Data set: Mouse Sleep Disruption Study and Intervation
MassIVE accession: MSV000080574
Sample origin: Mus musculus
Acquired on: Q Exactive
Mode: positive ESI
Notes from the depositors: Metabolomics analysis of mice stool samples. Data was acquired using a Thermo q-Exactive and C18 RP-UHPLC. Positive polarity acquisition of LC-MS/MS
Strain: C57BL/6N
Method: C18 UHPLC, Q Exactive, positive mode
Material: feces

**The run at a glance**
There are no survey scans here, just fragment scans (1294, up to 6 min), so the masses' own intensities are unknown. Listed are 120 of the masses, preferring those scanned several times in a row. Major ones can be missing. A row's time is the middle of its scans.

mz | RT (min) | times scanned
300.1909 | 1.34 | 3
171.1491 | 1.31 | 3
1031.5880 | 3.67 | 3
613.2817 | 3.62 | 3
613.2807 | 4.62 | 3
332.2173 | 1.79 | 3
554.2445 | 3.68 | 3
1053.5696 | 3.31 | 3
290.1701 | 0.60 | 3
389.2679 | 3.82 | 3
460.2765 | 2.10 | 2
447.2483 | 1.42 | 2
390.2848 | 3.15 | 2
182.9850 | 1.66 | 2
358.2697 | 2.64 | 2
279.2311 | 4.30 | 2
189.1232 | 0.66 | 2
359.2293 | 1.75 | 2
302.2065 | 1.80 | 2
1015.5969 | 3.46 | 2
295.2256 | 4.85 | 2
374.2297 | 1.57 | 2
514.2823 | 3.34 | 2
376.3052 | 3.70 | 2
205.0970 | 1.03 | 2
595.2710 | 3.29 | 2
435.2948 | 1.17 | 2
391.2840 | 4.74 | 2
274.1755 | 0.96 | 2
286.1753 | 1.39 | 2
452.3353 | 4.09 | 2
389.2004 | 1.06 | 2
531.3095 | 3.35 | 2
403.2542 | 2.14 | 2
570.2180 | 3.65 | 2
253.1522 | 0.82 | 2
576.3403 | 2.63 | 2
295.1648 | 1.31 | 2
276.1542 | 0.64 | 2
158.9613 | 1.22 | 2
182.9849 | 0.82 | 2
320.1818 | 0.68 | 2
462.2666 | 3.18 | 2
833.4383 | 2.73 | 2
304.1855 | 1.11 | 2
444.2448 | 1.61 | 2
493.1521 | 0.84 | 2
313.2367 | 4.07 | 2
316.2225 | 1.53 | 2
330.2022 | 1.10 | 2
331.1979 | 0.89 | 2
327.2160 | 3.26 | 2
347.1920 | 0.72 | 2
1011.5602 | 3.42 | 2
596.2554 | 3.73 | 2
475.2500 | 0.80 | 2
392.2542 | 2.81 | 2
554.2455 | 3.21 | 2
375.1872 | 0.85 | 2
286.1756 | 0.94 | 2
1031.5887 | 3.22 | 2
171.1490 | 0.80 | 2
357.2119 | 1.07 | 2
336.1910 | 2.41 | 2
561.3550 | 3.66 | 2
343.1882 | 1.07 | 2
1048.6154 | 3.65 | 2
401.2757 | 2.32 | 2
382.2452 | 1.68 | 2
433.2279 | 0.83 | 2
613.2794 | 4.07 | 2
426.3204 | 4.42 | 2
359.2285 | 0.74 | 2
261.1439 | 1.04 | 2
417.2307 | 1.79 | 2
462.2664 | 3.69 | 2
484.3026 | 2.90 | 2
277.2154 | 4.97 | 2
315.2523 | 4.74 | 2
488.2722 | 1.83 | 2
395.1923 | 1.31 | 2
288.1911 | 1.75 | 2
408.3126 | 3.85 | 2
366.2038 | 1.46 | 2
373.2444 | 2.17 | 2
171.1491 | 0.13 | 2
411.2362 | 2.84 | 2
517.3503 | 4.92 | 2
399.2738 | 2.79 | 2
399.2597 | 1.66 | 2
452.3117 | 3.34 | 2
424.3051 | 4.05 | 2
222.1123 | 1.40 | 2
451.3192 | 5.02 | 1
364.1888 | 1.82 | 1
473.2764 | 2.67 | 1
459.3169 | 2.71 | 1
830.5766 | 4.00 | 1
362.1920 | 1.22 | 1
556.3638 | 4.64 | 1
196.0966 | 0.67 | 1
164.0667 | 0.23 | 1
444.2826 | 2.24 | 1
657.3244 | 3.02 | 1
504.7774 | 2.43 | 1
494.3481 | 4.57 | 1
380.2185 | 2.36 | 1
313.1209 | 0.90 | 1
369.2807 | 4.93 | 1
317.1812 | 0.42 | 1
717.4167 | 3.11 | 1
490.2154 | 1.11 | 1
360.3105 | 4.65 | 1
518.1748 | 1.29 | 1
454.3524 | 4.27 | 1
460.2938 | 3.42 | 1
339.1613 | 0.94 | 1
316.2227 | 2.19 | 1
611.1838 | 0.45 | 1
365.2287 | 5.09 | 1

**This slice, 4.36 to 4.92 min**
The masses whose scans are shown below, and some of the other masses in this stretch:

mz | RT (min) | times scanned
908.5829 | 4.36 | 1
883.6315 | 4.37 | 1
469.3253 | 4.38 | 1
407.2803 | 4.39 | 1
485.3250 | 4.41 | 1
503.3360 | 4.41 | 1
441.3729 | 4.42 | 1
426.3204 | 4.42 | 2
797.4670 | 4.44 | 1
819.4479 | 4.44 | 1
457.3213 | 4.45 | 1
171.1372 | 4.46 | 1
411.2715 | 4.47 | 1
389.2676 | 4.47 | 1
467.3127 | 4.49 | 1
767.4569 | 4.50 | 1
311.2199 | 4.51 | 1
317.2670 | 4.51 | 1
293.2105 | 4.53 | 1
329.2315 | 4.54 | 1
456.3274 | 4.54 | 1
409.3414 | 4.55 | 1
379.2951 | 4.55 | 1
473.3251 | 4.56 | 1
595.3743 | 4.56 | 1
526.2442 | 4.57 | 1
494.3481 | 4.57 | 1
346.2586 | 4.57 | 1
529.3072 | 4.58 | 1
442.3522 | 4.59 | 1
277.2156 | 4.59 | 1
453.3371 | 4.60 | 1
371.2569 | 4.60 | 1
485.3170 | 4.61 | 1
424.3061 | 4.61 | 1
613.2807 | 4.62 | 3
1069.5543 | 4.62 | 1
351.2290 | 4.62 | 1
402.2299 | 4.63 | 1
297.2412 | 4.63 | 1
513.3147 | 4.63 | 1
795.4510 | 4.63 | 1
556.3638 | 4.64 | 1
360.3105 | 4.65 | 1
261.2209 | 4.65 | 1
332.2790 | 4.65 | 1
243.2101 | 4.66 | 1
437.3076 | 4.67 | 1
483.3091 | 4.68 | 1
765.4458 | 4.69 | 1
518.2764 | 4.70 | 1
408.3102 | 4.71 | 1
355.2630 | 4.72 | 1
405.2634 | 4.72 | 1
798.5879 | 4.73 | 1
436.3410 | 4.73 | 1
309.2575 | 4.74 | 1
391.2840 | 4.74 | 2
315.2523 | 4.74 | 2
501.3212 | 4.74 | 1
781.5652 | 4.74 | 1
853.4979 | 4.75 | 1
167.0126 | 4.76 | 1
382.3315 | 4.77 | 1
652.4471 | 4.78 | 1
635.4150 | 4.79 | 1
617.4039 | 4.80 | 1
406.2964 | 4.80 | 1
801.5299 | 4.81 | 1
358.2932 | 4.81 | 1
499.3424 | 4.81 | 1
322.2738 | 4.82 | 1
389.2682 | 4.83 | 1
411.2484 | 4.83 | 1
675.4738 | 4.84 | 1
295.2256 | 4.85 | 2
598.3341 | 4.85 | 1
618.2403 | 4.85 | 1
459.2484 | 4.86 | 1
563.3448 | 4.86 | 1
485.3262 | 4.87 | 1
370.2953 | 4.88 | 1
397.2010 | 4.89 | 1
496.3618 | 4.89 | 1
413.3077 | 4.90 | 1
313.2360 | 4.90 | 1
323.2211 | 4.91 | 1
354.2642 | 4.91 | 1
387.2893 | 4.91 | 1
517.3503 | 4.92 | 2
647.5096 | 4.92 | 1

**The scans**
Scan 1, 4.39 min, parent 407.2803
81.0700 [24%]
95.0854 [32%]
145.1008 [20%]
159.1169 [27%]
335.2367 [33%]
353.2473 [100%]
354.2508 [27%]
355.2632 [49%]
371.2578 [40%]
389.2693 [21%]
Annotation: C24H38O5, [M+H]+: OC1C(=O)C2C3CCC(C(C)CCC(=O)O)C3(C)CCC2C2(C)CCC(O)CC12 or an isomer (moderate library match). Could also be 3-alpha-7-beta-12-keto (CC(CCC(=O)O)C1CCC2C3C(O)CC4CC(O)CCC4(C)C3CC(=O)C12C).

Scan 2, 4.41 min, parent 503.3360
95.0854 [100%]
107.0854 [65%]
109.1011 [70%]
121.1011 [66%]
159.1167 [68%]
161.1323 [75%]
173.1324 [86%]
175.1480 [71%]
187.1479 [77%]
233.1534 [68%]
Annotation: C30H46O6, [M+H]+: ilexgeninA or an isomer (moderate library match). CC1CCC2(C(=O)O)CCC3(C)C(=CCC4C5(C)CCC(O)C(C)(C(=O)O)C5CCC43C)C2C1(C)O. Compound class: Lipids and lipid-like molecules / Prenol lipids.

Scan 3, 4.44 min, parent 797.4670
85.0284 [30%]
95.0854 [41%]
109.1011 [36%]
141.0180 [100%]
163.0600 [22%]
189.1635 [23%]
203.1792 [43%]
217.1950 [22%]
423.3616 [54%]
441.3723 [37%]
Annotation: [M+H]+ of C42H68O14; a weak lead is Soyasaponin III, CC1(C)CC(O)C2(C)CCC3(C)C(=CCC4C5(C)CCC(OC6OC(C(=O)O)C(O)C(O)C6OC6OC(CO)C(O)C(O)C6O)C(C)(CO)C5CCC43C)C2C1 or something close to it. Confidence 0.52.
Candidates for C42H68O14 [M+H]+, with the chance of each:
  Soyasaponin III, CC1(C)CC(O)C2(C)CCC3(C)C(=CCC4C5(C)CCC(OC6OC(C(=O)O)C(O)C(O)C6OC6OC(CO)C(O)C(O)C6O)C(C)(CO)C5CCC43C)C2C1, p=0.29
  none of these, p=0.71

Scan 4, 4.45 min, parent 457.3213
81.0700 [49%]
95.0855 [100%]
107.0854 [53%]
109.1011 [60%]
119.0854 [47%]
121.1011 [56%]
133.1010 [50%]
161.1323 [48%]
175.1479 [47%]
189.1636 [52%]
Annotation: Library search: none. Tentative formulas, best first: C31H41N2O+ 0.43. Fragments with one fitting formula: 133.1010 C10H13+, 121.1011 C9H13+, 109.1011 C8H13+, 107.0854 C8H11+, 95.0855 C7H11+.

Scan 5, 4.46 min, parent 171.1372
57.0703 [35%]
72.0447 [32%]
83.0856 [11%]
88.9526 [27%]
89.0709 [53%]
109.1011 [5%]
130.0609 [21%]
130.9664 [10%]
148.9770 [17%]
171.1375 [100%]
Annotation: Composition C10H19O2+; not identified further. This scan alone may not settle the call.

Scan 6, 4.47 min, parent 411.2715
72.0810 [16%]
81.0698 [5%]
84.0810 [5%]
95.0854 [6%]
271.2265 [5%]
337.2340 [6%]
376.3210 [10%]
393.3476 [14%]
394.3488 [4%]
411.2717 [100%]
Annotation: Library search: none. Formula: undetermined. Fragments with one fitting formula: 95.0854 C7H11+, 84.0810 C5H10N+, 81.0698 C6H9+, 72.0810 C4H10N+.

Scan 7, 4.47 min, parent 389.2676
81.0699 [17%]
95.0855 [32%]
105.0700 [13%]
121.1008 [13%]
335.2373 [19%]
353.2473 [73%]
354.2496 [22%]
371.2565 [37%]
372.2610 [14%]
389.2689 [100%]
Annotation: Comes out with scan 1, and together they fit one molecule, C24H38O5, as [M+H]+ there and [M+H-H2O]+ here. That would make the ion C24H37O4+.
Candidates, with the chance of each:
  3beta,7alpha,12alpha-Trihydroxychol-5-en-24-oic Acid, CC(CCC(=O)O)C1CCC2C3C(O)C=C4CC(O)CCC4(C)C3CC(O)C12C as [M+H-H2O]+, p=0.11
  CC(CCC(=O)O)C1CCC2C3C(O)C(O)C4CC(O)CCC4(C)C3CC(O)C12C as [M+H-2H2O]+, p=0.05
  CC(CCC(=O)O)C1CCC2C3C(=O)C(O)C4CC(O)CCC4(C)C3CCC12C as [M+H-H2O]+, p=0.04
  none of these, p=0.80

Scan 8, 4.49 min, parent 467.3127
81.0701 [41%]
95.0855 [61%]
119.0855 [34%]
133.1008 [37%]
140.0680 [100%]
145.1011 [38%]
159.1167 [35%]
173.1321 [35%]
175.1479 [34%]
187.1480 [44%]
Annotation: Appears at about the same time as scan 2, and the two masses fit one molecule, C30H46O6, as [M+H]+ there and [M+H-2H2O]+ here. So this ion is probably C30H43O4+.

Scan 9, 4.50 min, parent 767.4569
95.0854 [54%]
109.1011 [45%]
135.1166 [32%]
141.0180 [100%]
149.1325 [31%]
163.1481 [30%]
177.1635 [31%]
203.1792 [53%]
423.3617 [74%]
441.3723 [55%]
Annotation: [M+H]+ of C41H66O13; probably Soyasaponin IV, CC1(C)CC(O)C2(C)CCC3(C)C(=CCC4C5(C)CCC(OC6OC(C(=O)O)C(O)C(O)C6OC6OCC(O)C(O)C6O)C(C)(CO)C5CCC43C)C2C1 or a near isomer. Confidence 0.88. Likely class: Prenol lipids.
Candidates for C41H66O13 [M+H]+, with the chance of each:
  Soyasaponin IV, CC1(C)CC(O)C2(C)CCC3(C)C(=CCC4C5(C)CCC(OC6OC(C(=O)O)C(O)C(O)C6OC6OCC(O)C(O)C6O)C(C)(CO)C5CCC43C)C2C1, p=0.17
  none of these, p=0.83

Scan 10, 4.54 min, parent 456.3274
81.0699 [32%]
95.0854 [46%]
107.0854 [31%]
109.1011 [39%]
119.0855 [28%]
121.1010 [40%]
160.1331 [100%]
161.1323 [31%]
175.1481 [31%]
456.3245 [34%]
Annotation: Tentative composition C25H46NO6+. Confidence 0.78.

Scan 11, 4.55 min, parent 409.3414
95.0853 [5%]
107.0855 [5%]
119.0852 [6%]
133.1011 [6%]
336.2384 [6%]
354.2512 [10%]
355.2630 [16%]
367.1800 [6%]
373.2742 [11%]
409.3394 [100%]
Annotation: Tentative composition C24H45N2O3+. This scan alone may not settle the call.

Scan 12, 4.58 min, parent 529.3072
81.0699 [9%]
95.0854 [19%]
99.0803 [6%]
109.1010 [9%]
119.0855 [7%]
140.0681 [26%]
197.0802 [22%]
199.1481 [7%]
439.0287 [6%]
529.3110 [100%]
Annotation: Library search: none. Formula: undetermined. Fragments with one fitting formula: 119.0855 C9H11+, 109.1010 C8H13+, 95.0854 C7H11+, 81.0699 C6H9+.

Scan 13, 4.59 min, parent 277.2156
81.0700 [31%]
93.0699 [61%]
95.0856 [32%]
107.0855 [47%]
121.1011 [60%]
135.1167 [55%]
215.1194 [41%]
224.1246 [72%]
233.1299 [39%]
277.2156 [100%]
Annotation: Composition C18H29O2+; not identified further. Confidence 1.00. Likely class: Fatty Acyls.

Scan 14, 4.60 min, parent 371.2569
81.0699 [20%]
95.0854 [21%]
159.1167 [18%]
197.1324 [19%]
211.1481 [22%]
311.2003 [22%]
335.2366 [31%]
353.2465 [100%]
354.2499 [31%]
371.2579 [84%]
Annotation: C24H35O3+; most likely C24H38O5 as [M+H-2H2O]+. No structure assigned. Confidence 0.78. Likely class: Steroids and steroid derivatives.
Candidates for C24H38O5 [M+H-2H2O]+, with the chance of each:
  CC(CCC(=O)O)C1CCC2C3C(=CC(O)C12C)C1(C)CCC(O)CC1CC3O, p=0.12
  CC(CCC(=O)O)C1CCC2C3C(=O)C(O)C4CC(O)CCC4(C)C3CCC12C, p=0.10
  CC(CCC(=O)O)C1CCC2C3C(O)C=C4CC(O)CCC4(C)C3C(O)CC12C, p=0.03
  none of these, p=0.75

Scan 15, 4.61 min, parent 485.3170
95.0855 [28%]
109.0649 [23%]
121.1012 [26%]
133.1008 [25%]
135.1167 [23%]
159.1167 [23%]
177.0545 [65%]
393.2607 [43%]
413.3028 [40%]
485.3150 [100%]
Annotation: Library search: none. Formula: undetermined. Fragments with one fitting formula: 135.1167 C10H15+, 133.1008 C10H13+, 121.1012 C9H13+, 109.0649 C7H9O+, 95.0855 C7H11+.

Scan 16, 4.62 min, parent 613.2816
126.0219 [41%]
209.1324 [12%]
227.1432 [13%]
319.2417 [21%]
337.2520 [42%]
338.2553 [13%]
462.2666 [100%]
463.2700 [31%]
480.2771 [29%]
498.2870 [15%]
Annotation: [M+NH4]+ of C26H45NO10S2; a weak lead is 3-Sulfocholyltaurine, CC(CCC(=O)NCCS(=O)(=O)O)C1CCC2C3C(O)CC4CC(OS(=O)(=O)O)CCC4(C)C3CC(O)C12C or something close to it. Confidence 0.52. Likely class: Steroids and steroid derivatives.
Candidates for C26H45NO10S2 [M+NH4]+, with the chance of each:
  3-Sulfocholyltaurine, CC(CCC(=O)NCCS(=O)(=O)O)C1CCC2C3C(O)CC4CC(OS(=O)(=O)O)CCC4(C)C3CC(O)C12C, p=0.24
  CC(CCC(=O)NCCS(=O)(=O)O)C1CCC2C3C(OS(=O)(=O)O)CC4CC(O)CCC4(C)C3CC(O)C12C, p=0.14
  CC(CCC(=O)NCCS(=O)(=O)O)C1CCC2C3C(O)CC4CC(O)CCC4(C)C3CC(OS(=O)(=O)O)C12C (in silico), p=0.03
  none of these, p=0.59

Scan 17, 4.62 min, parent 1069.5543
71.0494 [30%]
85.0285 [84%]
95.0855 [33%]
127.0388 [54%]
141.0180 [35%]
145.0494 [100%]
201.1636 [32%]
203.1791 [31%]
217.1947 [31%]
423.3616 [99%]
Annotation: [M+H]+ of C54H84O21; probably Soyasaponin bg, CC1=C(O)C(=O)CC(OC2CC(C)(C)CC3C4=CCC5C6(C)CCC(OC7OC(C(=O)O)C(O)C(O)C7OC7OC(CO)C(O)C(O)C7OC7OC(C)C(O)C(O)C7O)C(C)(CO)C6CCC5(C)C4(C)CCC23C)O1 or a near isomer. Confidence 0.89.
Candidates, with the chance of each:
  Soyasaponin bg, CC1=C(O)C(=O)CC(OC2CC(C)(C)CC3C4=CCC5C6(C)CCC(OC7OC(C(=O)O)C(O)C(O)C7OC7OC(CO)C(O)C(O)C7OC7OC(C)C(O)C(O)C7O)C(C)(CO)C6CCC5(C)C4(C)CCC23C)O1 as [M+H]+, p=0.21
  Primulic acid, CC1OC(OC2C(OC3CCC4(C)C(CCC5(C)C4CC=C4C6CC(C)(C)CCC6(CO)C(O)CC45C)C3(C)C)OC(C(=O)O)C(OC3OC(COC4OC(CO)C(O)C(O)C4O)C(O)C(O)C3O)C2O)C(O)C(O)C1O as [M+H-2H2O]+, p=0.03
  none of these, p=0.76

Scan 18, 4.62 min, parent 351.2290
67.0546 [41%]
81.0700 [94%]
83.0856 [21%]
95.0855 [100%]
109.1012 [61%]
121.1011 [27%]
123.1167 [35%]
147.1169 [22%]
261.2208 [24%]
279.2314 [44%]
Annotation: Tentative composition C24H31O2+. May be an in-source fragment. Confidence 0.81.

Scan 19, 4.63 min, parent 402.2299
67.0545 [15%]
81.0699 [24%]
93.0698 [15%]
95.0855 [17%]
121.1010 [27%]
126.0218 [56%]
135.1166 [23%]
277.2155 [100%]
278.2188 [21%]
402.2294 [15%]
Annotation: A weak lead: FA 18:3;O amide of taurine, C20H35NO5S, [M+H]+. Confidence 0.62.

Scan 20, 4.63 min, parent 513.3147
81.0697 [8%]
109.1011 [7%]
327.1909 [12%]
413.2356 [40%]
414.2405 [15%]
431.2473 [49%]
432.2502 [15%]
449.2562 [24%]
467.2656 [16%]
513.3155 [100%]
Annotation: Tentative composition C29H46NaO6+. This scan alone may not settle the call.

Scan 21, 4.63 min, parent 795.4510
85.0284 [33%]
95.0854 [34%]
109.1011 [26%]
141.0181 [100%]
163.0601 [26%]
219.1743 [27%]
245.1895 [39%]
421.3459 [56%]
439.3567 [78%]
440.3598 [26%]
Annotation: C42H67O14+; most likely C42H66O14 as [M+H]+. No structure assigned. Confidence 0.87.
Candidates for C42H66O14 [M+H]+, with the chance of each:
  CC1(C)CC(=O)C2(C)CCC3(C)C(=CCC4C5(C)CCC(OC6OC(C(=O)O)C(O)C(O)C6OC6OC(CO)C(O)C(O)C6O)C(C)(CO)C5CCC43C)C2C1, p=0.14
  none of these, p=0.86

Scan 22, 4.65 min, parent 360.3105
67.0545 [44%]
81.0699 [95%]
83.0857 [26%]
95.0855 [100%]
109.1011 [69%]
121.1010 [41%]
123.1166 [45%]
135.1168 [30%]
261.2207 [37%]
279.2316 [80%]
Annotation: C20H42NO4+; most likely C20H38O4 as [M+NH4]+. No structure assigned. This scan alone may not settle the call. Confidence 0.81.

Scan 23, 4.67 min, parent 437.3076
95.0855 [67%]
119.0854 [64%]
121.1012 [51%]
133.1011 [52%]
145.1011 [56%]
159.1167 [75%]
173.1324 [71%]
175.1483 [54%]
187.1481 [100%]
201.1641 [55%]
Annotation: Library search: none. Tentative formulas, best first: C27H38FN4+ 0.48; C22H45O8+ 0.28; C26H45O3S+ 0.24. Fragments with one fitting formula: 173.1324 C13H17+, 159.1167 C12H15+, 145.1011 C11H13+, 119.0854 C9H11+, 95.0855 C7H11+.

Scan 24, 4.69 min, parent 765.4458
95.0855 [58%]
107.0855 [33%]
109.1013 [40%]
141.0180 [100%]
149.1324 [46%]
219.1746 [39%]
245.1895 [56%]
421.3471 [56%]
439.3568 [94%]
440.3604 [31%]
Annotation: [M+H]+ of C41H64O13; a weak lead is CC1(C)CC(=O)C2(C)CCC3(C)C(=CCC4C5(C)CCC(OC6OC(C(=O)O)C(O)C(O)C6OC6OCC(O)C(O)C6O)C(C)(CO)C5CCC43C)C2C1 or something close to it. Confidence 0.51.

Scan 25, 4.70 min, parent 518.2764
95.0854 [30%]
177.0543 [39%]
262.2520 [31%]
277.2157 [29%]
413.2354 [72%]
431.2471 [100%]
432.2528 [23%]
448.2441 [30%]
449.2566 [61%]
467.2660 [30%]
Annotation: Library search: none. Formula: undetermined. Fragments with one fitting formula: 95.0854 C7H11+.

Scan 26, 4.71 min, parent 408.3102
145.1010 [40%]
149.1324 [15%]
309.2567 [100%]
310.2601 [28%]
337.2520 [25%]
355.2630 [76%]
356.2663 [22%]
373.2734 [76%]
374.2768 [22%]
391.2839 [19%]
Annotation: Formula C24H38O4, ion [M+NH4]+. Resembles 12-Ketolithocholic acid (CC(CCC(=O)O)C1CCC2C3CCC4CC(O)CCC4(C)C3CC(=O)C12C) but not peak for peak; possibly an isomer. (Lipids and lipid-like molecules > Steroids and steroid derivatives)

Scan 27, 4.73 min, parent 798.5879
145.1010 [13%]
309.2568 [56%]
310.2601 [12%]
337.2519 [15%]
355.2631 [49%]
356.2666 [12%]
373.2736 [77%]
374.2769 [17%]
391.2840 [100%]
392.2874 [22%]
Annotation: Elutes with scan 26, and the two masses fit one molecule, C24H38O4, as [M+NH4]+ there and [2M+NH4]+ here. [2M+NH4]+ of C24H38O4; probably 12-Ketolithocholic acid, CC(CCC(=O)O)C1CCC2C3CCC4CC(O)CCC4(C)C3CC(=O)C12C or a near isomer. Confidence 0.77. Likely class: Steroids and steroid derivatives. Another ion of the same compound would help confirm this.

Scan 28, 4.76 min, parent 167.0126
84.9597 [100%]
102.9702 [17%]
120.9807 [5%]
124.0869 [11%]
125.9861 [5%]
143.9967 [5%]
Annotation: Probably not a sample metabolite as such: calcium adduct ion, CaC5H7N2O2+. Confidence 0.86.

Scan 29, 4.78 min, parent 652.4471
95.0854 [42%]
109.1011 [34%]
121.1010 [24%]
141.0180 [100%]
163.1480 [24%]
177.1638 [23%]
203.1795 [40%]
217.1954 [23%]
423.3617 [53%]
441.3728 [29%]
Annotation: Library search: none. Formula: undetermined. Fragments with one fitting formula: 163.1480 C12H19+, 121.1010 C9H13+, 109.1011 C8H13+, 95.0854 C7H11+.

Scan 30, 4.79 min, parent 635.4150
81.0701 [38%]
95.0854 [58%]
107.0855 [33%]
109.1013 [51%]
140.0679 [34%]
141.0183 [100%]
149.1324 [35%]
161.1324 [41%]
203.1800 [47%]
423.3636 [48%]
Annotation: C36H59O9+; most likely C36H58O9 as [M+H]+. No structure assigned. Confidence 0.89.
Candidates for C36H58O9 [M+H]+, with the chance of each:
  soyasapogenol B 3-O-beta-glucuronide, CC1(C)CC(O)C2(C)CCC3(C)C(=CCC4C5(C)CCC(OC6OC(C(=O)O)C(O)C(O)C6O)C(C)(CO)C5CCC43C)C2C1, p=0.17
  none of these, p=0.83

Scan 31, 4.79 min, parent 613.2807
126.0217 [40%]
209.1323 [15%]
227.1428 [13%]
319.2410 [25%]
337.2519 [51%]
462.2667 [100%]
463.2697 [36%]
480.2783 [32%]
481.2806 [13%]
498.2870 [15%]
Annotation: [M+NH4]+ of C26H45NO10S2; a weak lead is 3-Sulfocholyltaurine, CC(CCC(=O)NCCS(=O)(=O)O)C1CCC2C3C(O)CC4CC(OS(=O)(=O)O)CCC4(C)C3CC(O)C12C or something close to it. Confidence 0.52. Likely class: Steroids and steroid derivatives.
Candidates for C26H45NO10S2 [M+NH4]+, with the chance of each:
  3-Sulfocholyltaurine, CC(CCC(=O)NCCS(=O)(=O)O)C1CCC2C3C(O)CC4CC(OS(=O)(=O)O)CCC4(C)C3CC(O)C12C, p=0.24
  CC(CCC(=O)NCCS(=O)(=O)O)C1CCC2C3C(OS(=O)(=O)O)CC4CC(O)CCC4(C)C3CC(O)C12C, p=0.14
  CC(CCC(=O)NCCS(=O)(=O)O)C1CCC2C3C(O)CC4CC(O)CCC4(C)C3CC(OS(=O)(=O)O)C12C (in silico), p=0.03
  none of these, p=0.59

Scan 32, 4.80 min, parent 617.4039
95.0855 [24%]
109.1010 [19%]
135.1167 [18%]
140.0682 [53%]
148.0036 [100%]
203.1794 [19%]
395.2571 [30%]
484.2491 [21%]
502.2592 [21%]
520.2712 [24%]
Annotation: Tentative composition C36H57O8+. Some main peaks are unassigned, so the spectrum may be mixed.

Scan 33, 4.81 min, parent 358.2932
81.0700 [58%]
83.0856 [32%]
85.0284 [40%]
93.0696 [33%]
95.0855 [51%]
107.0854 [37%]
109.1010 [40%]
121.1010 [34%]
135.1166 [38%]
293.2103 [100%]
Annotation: Tentative composition C20H40NO4+. Confidence 0.50.

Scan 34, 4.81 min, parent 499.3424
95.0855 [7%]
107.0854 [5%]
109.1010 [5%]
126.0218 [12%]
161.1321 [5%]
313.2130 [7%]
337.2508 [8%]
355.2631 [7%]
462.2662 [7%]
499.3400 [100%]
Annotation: Tentative composition C31H47O5+. This scan alone may not settle the call. Confidence 0.79.

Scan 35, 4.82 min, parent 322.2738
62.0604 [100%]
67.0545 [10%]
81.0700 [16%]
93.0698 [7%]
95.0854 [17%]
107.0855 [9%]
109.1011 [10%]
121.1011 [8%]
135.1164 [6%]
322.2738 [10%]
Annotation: A weak lead: NAE 18:3, C20H35NO2, [M+H]+. Confidence 0.97.

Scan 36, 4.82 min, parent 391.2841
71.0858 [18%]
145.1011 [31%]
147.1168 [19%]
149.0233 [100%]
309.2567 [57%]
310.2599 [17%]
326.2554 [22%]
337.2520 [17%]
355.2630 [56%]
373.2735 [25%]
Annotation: Elutes with scan 27, and the two masses fit one molecule, C24H38O4, as [2M+NH4]+ there and [M+H]+ here. [M+H]+ of C24H38O4; probably 12-Ketolithocholic acid, CC(CCC(=O)O)C1CCC2C3CCC4CC(O)CCC4(C)C3CC(=O)C12C or a near isomer. Confidence 0.74.
Candidates for C24H38O4 [M+H]+, with the chance of each:
  12-Ketolithocholic acid, CC(CCC(=O)O)C1CCC2C3CCC4CC(O)CCC4(C)C3CC(=O)C12C, p=0.28
  3beta-Hydroxy-11-oxo-5beta-cholan-24-oic Acid, CC(CCC(=O)O)C1CCC2C3CCC4CC(O)CCC4(C)C3C(=O)CC12C, p=0.12
  3alpha,7beta-Dihydroxy-5beta-chol-22-en-24-oic Acid, CC(C=CC(=O)O)C1CCC2C3C(O)CC4CC(O)CCC4(C)C3CCC12C, p=0.06
  7beta-Hydroxy-12-oxo-5beta-cholan-24-oic Acid, CC(CCC(=O)O)C1CCC2C3C(O)CC4CCCCC4(C)C3CC(=O)C12C, p=0.05
  none of these, p=0.49

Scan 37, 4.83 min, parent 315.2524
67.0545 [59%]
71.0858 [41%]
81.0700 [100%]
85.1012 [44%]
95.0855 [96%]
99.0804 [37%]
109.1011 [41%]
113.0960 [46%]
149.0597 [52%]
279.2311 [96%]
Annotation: C18H35O4+; most likely C18H34O4 as [M+H]+. No structure assigned. Confidence 0.93.

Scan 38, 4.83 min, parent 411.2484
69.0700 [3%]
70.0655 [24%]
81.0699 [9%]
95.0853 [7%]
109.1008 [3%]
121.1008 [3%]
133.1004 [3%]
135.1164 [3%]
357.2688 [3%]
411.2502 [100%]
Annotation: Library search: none. Tentative formulas, best first: C21H35N2O6+ 0.33. Fragments with one fitting formula: 133.1004 C10H13+, 95.0853 C7H11+, 81.0699 C6H9+, 70.0655 C4H8N+, 69.0700 C5H9+.

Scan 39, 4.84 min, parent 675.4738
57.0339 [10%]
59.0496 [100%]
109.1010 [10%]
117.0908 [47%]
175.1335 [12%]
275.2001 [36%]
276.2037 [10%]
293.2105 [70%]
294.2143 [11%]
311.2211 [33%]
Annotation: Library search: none. Formula: undetermined. Fragments with one fitting formula: 109.1010 C8H13+, 59.0496 C3H7O+, 57.0339 C3H5O+.

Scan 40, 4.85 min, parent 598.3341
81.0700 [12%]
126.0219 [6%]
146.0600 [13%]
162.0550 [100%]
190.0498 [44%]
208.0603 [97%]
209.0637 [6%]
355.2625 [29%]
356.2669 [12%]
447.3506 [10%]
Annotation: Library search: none. Formula: undetermined. Fragments with one fitting formula: 81.0700 C6H9+.

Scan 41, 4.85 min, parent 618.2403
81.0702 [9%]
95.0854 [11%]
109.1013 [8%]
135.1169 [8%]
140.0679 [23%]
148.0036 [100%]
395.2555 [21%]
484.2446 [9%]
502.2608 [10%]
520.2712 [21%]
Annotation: [M+Na]+ of C26H45NO10S2; a weak lead is 3-Sulfocholyltaurine, CC(CCC(=O)NCCS(=O)(=O)O)C1CCC2C3C(O)CC4CC(OS(=O)(=O)O)CCC4(C)C3CC(O)C12C or something close to it. This scan alone may not settle the call. Confidence 0.50.
Candidates for C26H45NO10S2 [M+Na]+, with the chance of each:
  3-Sulfocholyltaurine, CC(CCC(=O)NCCS(=O)(=O)O)C1CCC2C3C(O)CC4CC(OS(=O)(=O)O)CCC4(C)C3CC(O)C12C, p=0.11
  CC(CCC(=O)NCCS(=O)(=O)O)C1CCC2C3C(OS(=O)(=O)O)CC4CC(O)CCC4(C)C3CC(O)C12C, p=0.07
  CC(CCC(=O)NCCS(=O)(=O)O)C1CCC2C3C(OS(=O)(=O)O)C(O)C4CC(O)CCC4(C)C3CCC12C, p=0.06
  none of these, p=0.76

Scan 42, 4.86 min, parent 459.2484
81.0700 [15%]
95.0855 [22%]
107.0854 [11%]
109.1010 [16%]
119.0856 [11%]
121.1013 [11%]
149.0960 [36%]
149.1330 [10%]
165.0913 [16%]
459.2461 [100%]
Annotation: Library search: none. Tentative formulas, best first: C25H35N2O6+ 0.29; C23H40O7P+ 0.20. Fragments with one fitting formula: 119.0856 C9H11+, 109.1010 C8H13+, 107.0854 C8H11+, 95.0855 C7H11+, 81.0700 C6H9+.

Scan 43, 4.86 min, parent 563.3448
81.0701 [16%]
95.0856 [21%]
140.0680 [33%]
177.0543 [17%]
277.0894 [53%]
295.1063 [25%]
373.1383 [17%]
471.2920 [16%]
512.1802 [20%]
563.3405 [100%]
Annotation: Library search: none. Formula: undetermined. Fragments with one fitting formula: 95.0856 C7H11+, 81.0701 C6H9+.

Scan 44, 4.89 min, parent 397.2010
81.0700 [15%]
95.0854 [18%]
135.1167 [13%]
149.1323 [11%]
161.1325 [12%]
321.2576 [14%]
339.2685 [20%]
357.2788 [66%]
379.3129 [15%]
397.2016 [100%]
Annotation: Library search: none. Formula: undetermined. Fragments with one fitting formula: 161.1325 C12H17+, 149.1323 C11H17+, 135.1167 C10H15+, 95.0854 C7H11+, 81.0700 C6H9+.

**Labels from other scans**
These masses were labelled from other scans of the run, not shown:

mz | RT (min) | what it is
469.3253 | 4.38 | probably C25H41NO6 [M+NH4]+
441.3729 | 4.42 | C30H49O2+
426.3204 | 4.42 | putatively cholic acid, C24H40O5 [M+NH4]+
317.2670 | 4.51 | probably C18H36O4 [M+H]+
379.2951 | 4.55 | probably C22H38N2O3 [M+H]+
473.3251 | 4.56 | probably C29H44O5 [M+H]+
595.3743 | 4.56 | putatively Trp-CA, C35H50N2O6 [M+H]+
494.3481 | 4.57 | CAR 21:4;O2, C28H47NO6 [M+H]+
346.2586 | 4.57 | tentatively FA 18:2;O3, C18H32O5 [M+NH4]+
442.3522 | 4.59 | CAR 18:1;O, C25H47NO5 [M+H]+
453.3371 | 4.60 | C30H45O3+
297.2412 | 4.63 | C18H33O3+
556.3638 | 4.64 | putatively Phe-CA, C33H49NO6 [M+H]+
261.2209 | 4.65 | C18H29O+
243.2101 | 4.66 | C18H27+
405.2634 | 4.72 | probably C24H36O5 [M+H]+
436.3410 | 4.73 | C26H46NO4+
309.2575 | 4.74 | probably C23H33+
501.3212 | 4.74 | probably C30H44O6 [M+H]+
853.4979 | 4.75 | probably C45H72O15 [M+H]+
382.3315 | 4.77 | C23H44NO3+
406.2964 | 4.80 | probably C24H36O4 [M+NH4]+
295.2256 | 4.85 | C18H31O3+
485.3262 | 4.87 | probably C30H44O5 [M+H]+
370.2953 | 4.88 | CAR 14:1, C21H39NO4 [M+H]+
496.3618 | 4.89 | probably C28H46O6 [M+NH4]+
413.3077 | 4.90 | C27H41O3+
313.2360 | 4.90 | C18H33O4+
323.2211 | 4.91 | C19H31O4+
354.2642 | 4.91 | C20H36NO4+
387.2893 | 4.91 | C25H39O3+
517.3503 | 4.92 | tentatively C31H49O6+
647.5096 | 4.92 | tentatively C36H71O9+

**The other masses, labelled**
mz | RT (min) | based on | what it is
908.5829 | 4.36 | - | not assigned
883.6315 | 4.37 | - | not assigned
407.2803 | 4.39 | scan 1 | tentatively CC(CCC(=O)O)C1CCC2C3C(=O)C(O)C4CC(O)CCC4(C)C3CCC12C or an isomer, C24H38O5 [M+H]+
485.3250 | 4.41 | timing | probably [M+H-H2O]+ of the molecule that gives 503.3360 (tentatively ilexgeninA or an isomer)
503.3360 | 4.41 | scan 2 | tentatively ilexgeninA or an isomer, C30H46O6 [M+H]+
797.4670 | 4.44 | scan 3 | tentatively Soyasaponin III or an isomer, C42H68O14 [M+H]+
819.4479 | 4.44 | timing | probably [M+Na]+ of the molecule that gives 797.4670 (tentatively Soyasaponin III or an isomer)
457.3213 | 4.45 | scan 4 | not assigned
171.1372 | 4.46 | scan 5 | probably C10H19O2+
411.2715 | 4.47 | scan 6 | not assigned
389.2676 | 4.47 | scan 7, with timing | probably [M+H-H2O]+ of the molecule that gives 407.2803 (C24H38O5)
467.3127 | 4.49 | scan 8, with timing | probably [M+H-2H2O]+ of the molecule that gives 503.3360 (tentatively ilexgeninA or an isomer)
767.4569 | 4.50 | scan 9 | likely Soyasaponin IV or an isomer, C41H66O13 [M+H]+
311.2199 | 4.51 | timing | probably [M+H-H2O]+ of the molecule that gives 346.2586 (tentatively FA 18:2;O3)
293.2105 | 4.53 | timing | probably [M+H-2H2O]+ of the molecule that gives 346.2586 (tentatively FA 18:2;O3)
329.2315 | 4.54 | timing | probably [M+H]+ of the molecule that gives 346.2586 (tentatively FA 18:2;O3)
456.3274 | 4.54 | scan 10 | tentatively C25H46NO6+
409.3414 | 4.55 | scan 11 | tentatively C24H45N2O3+
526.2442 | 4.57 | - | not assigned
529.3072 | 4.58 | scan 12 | not assigned
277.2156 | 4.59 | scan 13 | C18H29O2+
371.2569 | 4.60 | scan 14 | probably C24H38O5 [M+H-2H2O]+
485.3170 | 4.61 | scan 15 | not assigned
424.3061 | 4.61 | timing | probably [M+NH4]+ of the molecule that gives 371.2569 (C24H38O5)
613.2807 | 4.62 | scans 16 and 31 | tentatively 3-Sulfocholyltaurine or an isomer, C26H45NO10S2 [M+NH4]+
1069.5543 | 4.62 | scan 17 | likely Soyasaponin bg or an isomer, C54H84O21 [M+H]+
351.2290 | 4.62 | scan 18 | tentatively C24H31O2+
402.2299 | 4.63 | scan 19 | tentatively FA 18:3;O amide of taurine, C20H35NO5S [M+H]+
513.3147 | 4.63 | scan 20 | tentatively C29H46NaO6+
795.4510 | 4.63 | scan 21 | probably C42H66O14 [M+H]+
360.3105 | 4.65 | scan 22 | probably C20H38O4 [M+NH4]+
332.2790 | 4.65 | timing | probably [M+NH4]+ of the molecule that gives 315.2523 (C18H34O4)
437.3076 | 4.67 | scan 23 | not assigned
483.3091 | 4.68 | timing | probably [M+H-H2O]+ of the molecule that gives 501.3212 (C30H44O6)
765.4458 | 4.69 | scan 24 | tentatively CC1(C)CC(=O)C2(C)CCC3(C)C(=CCC4C5(C)CCC(OC6OC(C(=O)O)C(O)C(O)C6OC6OCC(O)C(O)C6O)C(C)(CO)C5CCC43C)C2C1 or an isomer, C41H64O13 [M+H]+
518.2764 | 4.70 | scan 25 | not assigned
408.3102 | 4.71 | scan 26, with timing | probably [M+NH4]+ of the molecule that gives 391.2840 (likely 12-Ketolithocholic acid or an isomer)
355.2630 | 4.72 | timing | probably [M+H-2H2O]+ of the molecule that gives 391.2840 (likely 12-Ketolithocholic acid or an isomer)
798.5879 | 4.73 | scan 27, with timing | probably [2M+NH4]+ of the molecule that gives 391.2840 (likely 12-Ketolithocholic acid or an isomer)
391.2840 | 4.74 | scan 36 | likely 12-Ketolithocholic acid or an isomer, C24H38O4 [M+H]+
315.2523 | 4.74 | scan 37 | probably C18H34O4 [M+H]+
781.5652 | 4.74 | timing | probably [2M+H]+ of the molecule that gives 391.2840 (likely 12-Ketolithocholic acid or an isomer)
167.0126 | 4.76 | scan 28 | probably a calcium adduct ion
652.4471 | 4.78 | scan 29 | not assigned
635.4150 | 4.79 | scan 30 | probably C36H58O9 [M+H]+
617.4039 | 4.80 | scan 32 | tentatively C36H57O8+ (the spectrum may be mixed)
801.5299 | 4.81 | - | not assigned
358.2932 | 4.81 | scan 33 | tentatively C20H40NO4+
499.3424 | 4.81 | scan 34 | tentatively C31H47O5+
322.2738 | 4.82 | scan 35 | tentatively NAE 18:3, C20H35NO2 [M+H]+
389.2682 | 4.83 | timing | probably [M+H]+ of the molecule that gives 406.2964 (C24H36O4)
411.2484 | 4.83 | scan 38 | not assigned
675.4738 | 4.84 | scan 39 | not assigned
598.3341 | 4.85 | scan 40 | not assigned
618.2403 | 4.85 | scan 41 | tentatively 3-Sulfocholyltaurine or an isomer, C26H45NO10S2 [M+Na]+
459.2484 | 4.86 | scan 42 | not assigned
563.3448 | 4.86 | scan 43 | not assigned
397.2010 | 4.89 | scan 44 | not assigned

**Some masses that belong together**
- At 4.39 min, 2 masses probably come from one molecule, tentatively CC(CCC(=O)O)C1CCC2C3C(=O)C(O)C4CC(O)CCC4(C)C3CCC12C or an isomer (C24H38O5): 407.2803 [M+H]+ and 389.2676 [M+H-H2O]+.
- At 4.41 min, 3 masses probably come from one molecule, tentatively ilexgeninA or an isomer (C30H46O6): 503.3360 [M+H]+, 485.3250 [M+H-H2O]+ and 467.3127 [M+H-2H2O]+.
- At 4.44 min, 2 masses probably come from one molecule, tentatively Soyasaponin III or an isomer (C42H68O14): 797.4670 [M+H]+ and 819.4479 [M+Na]+.
- At 4.57 min, 4 masses probably come from one molecule, tentatively FA 18:2;O3 (C18H32O5): 346.2586 [M+NH4]+, 329.2315 [M+H]+, 311.2199 [M+H-H2O]+ and 293.2105 [M+H-2H2O]+.
- At 4.60 min, 2 masses probably come from one molecule, C24H38O5: 371.2569 [M+H-2H2O]+ and 424.3061 [M+NH4]+.
- At 4.74 min, 5 masses probably come from one molecule, likely 12-Ketolithocholic acid or an isomer (C24H38O4): 391.2840 [M+H]+, 408.3102 [M+NH4]+, 355.2630 [M+H-2H2O]+, 781.5652 [2M+H]+ and 798.5879 [2M+NH4]+.
- At 4.74 min, 2 masses probably come from one molecule, C18H34O4: 315.2523 [M+H]+ and 332.2790 [M+NH4]+.
- At 4.74 min, 2 masses probably come from one molecule, C30H44O6: 501.3212 [M+H]+ and 483.3091 [M+H-H2O]+.
- At 4.80 min, 2 masses probably come from one molecule, C24H36O4: 406.2964 [M+NH4]+ and 389.2682 [M+H]+.